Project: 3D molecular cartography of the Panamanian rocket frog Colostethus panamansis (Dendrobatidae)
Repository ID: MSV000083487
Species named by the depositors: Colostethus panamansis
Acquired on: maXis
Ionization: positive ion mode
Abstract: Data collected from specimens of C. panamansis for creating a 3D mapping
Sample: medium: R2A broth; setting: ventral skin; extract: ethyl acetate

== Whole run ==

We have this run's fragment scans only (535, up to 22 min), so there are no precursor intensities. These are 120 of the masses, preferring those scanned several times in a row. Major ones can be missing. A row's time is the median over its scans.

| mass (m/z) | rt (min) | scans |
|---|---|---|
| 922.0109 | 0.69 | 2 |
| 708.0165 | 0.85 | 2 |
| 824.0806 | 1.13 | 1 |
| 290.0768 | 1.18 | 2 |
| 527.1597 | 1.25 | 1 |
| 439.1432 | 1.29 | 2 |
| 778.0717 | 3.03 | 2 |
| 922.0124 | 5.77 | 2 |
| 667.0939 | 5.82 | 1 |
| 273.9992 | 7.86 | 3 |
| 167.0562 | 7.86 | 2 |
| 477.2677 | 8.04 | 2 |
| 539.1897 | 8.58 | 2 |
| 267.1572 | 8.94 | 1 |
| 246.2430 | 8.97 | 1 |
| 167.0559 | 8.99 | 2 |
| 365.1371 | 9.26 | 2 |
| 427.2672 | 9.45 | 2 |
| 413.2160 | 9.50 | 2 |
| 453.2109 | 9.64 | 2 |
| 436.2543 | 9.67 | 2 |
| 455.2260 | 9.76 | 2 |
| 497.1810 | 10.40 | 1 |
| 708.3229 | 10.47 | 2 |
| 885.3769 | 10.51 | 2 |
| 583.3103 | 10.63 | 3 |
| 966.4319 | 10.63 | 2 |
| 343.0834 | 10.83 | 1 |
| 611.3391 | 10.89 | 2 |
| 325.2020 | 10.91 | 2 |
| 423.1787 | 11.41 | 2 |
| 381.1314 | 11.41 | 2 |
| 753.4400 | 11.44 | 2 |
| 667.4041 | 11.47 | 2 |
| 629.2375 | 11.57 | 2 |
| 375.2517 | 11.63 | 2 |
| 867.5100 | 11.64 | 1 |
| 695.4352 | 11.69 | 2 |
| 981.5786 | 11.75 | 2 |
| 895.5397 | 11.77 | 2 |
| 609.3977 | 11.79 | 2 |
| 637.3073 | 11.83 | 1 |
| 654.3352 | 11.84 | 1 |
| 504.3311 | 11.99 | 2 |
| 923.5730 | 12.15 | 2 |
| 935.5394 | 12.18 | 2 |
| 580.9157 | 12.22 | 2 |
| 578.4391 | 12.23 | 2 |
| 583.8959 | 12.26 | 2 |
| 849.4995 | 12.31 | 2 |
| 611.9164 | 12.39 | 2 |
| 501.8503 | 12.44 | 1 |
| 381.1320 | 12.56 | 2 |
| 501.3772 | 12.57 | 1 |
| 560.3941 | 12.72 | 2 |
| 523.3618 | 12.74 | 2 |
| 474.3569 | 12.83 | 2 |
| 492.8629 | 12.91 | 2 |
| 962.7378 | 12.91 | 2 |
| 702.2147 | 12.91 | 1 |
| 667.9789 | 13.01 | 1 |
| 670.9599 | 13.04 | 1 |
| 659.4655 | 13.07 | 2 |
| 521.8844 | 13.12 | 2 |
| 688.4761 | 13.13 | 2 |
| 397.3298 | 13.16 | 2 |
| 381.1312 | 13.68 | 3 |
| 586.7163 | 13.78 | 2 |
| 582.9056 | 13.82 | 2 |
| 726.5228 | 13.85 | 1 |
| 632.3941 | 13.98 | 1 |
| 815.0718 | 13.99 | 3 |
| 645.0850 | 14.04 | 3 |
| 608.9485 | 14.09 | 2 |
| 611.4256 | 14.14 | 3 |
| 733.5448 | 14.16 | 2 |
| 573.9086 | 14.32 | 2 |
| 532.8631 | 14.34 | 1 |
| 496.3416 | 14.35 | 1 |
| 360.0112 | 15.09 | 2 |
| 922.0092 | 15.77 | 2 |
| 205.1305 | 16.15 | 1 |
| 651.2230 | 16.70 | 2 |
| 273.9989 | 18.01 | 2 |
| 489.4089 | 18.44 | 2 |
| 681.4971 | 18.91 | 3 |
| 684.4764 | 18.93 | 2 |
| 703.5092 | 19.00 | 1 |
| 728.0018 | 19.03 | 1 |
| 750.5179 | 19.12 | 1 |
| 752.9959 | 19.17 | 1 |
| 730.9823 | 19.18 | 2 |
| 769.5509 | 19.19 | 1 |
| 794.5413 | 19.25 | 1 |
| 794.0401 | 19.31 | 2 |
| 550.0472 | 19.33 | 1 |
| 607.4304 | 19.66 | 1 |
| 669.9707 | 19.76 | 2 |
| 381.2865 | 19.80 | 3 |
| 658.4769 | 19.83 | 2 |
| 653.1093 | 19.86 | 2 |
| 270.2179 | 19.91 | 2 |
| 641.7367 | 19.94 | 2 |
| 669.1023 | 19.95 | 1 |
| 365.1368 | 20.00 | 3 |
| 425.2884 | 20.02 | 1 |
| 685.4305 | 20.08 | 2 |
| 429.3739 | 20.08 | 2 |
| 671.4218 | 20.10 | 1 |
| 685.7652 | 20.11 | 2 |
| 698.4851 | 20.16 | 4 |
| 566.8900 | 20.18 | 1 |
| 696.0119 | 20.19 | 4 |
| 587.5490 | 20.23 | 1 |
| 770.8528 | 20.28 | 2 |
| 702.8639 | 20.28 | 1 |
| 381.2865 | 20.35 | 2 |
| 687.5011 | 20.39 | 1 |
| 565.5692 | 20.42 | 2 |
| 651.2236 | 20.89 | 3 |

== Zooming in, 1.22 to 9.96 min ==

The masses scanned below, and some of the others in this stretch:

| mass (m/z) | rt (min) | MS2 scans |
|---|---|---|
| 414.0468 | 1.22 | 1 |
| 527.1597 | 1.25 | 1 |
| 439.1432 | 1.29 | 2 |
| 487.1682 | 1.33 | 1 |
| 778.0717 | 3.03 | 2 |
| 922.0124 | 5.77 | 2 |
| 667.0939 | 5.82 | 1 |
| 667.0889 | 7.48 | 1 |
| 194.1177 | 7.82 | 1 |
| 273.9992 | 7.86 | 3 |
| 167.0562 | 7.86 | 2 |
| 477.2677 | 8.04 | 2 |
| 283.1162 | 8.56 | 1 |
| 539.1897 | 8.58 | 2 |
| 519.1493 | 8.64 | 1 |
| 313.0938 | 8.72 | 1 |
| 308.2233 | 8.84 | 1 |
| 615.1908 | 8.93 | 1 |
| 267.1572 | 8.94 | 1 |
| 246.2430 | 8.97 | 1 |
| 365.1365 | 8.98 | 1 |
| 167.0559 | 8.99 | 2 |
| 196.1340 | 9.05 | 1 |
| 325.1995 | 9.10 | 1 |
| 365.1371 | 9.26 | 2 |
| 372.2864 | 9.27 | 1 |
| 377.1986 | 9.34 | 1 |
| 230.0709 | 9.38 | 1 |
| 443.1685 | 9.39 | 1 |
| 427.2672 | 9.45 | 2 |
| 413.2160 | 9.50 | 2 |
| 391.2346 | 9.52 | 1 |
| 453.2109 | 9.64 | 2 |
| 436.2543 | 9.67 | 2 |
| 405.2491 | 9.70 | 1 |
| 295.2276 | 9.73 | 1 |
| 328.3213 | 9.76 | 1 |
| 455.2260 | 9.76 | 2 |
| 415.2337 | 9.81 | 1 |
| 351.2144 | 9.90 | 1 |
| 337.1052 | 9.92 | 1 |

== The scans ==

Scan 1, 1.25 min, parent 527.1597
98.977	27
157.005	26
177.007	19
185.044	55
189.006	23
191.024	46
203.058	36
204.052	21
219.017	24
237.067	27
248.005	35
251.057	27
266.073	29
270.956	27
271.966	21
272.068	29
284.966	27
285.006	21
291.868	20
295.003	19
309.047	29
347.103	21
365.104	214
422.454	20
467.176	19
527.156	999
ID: The ion is C18H32NaO16+. Confidence 0.97.

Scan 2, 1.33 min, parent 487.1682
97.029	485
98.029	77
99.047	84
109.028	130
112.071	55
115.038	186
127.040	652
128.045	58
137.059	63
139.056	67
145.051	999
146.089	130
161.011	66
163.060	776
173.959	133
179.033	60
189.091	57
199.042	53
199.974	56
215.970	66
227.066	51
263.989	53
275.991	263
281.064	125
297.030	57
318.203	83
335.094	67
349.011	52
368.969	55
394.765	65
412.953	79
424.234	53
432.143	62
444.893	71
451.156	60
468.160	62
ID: Losses from the precursor: C12H20O10 to 163.060. Assigned ions: 163.060 C6H11O5+, 145.051 C6H9O4+, 127.040 C6H7O3+, 97.029 C5H5O2+. C18H31O15+; most likely C18H30O15 as [M+H]+. No structure assigned. Confidence 0.75.

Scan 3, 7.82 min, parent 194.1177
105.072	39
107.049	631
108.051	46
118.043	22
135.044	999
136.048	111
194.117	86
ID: The ion is C11H16NO2+. Confidence 1.00.
Possible structures (probability): (4-carboxyphenyl)methyl-trimethylazanium, C[N+](C)(C)Cc1ccc(C(=O)O)cc1 as [M]+, p=0.14; 2-phenyl-2-(trimethylazaniumyl)acetate, C[N+](C)(C)C(C(=O)[O-])c1ccccc1 as [M+H]+, p=0.03; C[N+](C)(C)CC(=O)c1ccc(O)cc1 as [M]+ (in silico), p=0.03; not listed, p=0.80

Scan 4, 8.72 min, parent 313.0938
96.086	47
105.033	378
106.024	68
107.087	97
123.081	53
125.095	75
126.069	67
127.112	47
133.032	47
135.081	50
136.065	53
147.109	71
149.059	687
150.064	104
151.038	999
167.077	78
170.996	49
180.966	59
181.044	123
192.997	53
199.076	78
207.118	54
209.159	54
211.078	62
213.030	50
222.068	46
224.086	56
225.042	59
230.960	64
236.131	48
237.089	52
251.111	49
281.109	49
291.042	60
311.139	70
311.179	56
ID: Losses from the precursor: C6H10O5 to 151.038. By mass alone: 107.087 C8H11+.

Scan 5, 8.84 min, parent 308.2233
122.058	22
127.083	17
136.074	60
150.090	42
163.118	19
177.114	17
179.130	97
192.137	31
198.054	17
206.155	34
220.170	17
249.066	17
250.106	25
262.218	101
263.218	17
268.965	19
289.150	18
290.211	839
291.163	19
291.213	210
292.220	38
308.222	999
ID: Fragment formulas: 290.211 C18H28NO2+, 262.218 C17H28NO+. C18H30NO3+; most likely C18H29NO3 as [M+H]+. No structure assigned. Confidence 0.94.
Possible structures for C18H29NO3 [M+H]+ (probability): 1-hydroxy-12-(5-hydroxy-6-methylpyridin-2-yl)dodecan-6-one, Cc1nc(CCCCCCC(=O)CCCCCO)ccc1O, p=0.06; 12-(4-hydroxyanilino)dodecanoic acid, O=C(O)CCCCCCCCCCCNc1ccc(O)cc1, p=0.04; O=C(O)CC1(CN2CC3(CCCCC3)CC2=O)CCCCC1, p=0.03; not listed, p=0.87

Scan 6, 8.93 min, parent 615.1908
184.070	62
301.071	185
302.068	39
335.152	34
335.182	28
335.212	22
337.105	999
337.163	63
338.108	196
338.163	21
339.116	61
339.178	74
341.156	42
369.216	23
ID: Unknown.

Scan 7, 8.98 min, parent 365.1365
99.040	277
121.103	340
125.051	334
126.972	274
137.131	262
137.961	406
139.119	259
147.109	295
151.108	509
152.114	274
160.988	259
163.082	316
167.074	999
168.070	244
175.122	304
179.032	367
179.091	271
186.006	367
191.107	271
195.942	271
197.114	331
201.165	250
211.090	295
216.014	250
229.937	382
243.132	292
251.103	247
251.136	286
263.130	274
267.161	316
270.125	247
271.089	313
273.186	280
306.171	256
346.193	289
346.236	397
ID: Losses from the precursor: H3PO4 to 267.161. By mass alone: 121.103 C9H13+.

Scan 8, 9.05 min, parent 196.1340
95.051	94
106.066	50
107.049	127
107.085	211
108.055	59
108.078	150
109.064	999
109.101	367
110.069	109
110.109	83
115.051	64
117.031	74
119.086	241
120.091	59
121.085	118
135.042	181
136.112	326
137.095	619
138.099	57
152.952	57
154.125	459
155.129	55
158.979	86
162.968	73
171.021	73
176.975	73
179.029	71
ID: The ion is C11H18NO2+. Confidence 1.00.

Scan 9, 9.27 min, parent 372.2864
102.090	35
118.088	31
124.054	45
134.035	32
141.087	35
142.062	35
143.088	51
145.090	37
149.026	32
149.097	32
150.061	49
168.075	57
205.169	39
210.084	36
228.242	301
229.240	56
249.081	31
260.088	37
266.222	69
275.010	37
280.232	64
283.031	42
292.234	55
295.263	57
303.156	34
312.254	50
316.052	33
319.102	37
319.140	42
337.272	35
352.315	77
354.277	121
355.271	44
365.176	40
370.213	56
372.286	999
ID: Losses from the precursor: H2O to 354.277. By mass alone: 118.088 C5H12NO2+. Tentative formulas, best first: C19H38N3O4+, score 0.49.

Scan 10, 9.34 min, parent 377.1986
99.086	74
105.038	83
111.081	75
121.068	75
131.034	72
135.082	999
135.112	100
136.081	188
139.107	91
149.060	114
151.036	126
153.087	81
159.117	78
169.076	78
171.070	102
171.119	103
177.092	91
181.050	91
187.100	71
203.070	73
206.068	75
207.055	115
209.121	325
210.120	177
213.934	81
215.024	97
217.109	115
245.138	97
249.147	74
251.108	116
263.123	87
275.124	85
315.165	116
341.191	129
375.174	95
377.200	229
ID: The ion is C21H29O6+. This scan alone may not settle the call.

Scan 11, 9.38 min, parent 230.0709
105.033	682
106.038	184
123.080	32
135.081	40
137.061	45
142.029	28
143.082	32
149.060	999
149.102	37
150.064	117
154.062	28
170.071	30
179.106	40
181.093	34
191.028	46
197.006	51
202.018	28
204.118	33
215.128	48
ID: Tentative formulas, best first: C10H13KN3O+, score 0.20.

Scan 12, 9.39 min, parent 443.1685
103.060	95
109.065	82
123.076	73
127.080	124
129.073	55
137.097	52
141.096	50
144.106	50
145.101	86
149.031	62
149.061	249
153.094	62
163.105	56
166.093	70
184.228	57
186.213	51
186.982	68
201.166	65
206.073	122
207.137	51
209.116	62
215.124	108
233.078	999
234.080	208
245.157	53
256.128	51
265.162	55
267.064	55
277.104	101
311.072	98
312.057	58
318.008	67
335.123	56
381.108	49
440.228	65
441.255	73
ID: Tentative composition C22H28NaO8+. Confidence 0.60.

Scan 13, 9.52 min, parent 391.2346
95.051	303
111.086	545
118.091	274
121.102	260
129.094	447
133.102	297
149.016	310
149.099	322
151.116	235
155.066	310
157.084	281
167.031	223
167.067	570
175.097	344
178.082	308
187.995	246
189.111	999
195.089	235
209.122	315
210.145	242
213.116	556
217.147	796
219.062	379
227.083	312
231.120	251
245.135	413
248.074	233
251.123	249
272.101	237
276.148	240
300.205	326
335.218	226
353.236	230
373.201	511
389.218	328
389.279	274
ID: Tentative composition C19H35O8+. This scan alone may not settle the call.

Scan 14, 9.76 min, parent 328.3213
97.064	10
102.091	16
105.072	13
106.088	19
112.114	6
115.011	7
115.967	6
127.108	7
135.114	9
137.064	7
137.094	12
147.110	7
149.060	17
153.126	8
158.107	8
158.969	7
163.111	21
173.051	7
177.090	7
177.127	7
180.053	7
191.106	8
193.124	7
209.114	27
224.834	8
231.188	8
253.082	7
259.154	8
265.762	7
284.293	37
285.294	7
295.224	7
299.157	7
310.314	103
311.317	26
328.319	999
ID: Tentative composition C20H42NO2+.

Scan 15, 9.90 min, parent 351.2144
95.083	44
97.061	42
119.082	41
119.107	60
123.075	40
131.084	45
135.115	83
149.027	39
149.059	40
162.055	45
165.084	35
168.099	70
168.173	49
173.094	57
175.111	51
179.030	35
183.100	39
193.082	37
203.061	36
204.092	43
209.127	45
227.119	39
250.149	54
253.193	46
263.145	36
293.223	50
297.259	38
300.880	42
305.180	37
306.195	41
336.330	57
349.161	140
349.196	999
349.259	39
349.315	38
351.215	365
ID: Tentative composition C18H32NaO5+. The call may need more than this one scan.

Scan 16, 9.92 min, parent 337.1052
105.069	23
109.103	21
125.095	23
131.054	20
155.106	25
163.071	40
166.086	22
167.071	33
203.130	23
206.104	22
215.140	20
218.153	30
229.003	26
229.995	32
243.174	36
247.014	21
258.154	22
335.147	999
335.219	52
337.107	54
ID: Tentative composition C18H18NaO5+. Another ion of the same compound would help confirm this. Some main peaks are unassigned, so the spectrum may be mixed.

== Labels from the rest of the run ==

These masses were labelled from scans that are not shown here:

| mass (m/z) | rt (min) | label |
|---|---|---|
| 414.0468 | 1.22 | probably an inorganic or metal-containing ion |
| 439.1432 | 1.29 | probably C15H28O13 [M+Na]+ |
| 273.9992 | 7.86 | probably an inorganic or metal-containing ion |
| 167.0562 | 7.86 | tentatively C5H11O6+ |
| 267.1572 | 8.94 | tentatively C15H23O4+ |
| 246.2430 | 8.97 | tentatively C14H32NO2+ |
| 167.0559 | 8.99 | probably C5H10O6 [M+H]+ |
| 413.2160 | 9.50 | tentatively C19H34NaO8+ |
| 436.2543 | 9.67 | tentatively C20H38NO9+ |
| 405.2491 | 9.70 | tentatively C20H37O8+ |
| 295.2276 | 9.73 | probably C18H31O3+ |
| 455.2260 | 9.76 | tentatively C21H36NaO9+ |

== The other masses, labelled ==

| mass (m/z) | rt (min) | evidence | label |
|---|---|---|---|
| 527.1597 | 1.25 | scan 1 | C18H32NaO16+ |
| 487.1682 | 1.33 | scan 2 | probably C18H30O15 [M+H]+ |
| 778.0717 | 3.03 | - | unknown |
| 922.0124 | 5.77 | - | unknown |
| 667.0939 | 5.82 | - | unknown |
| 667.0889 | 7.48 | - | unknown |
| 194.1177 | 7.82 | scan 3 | C11H16NO2+ |
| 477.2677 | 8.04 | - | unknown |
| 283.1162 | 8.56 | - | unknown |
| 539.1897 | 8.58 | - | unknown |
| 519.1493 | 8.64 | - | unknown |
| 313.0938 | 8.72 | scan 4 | unknown |
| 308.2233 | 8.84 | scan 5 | probably C18H29NO3 [M+H]+ |
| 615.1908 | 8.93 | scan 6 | unknown |
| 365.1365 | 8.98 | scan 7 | unknown |
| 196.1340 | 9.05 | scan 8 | C11H18NO2+ |
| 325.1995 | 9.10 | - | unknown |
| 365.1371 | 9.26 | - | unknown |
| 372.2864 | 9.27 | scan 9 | unknown |
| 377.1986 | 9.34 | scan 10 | probably C21H29O6+ |
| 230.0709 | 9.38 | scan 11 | unknown |
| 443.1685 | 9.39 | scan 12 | tentatively C22H28NaO8+ |
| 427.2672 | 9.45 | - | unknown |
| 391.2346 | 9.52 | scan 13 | tentatively C19H35O8+ |
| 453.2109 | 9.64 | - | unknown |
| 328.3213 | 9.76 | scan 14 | tentatively C20H42NO2+ |
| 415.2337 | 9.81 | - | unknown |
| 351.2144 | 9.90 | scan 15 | tentatively C18H32NaO5+ |
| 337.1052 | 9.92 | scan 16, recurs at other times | tentatively C18H18NaO5+ (the spectrum may be mixed) (perhaps background, or a peak's tail) |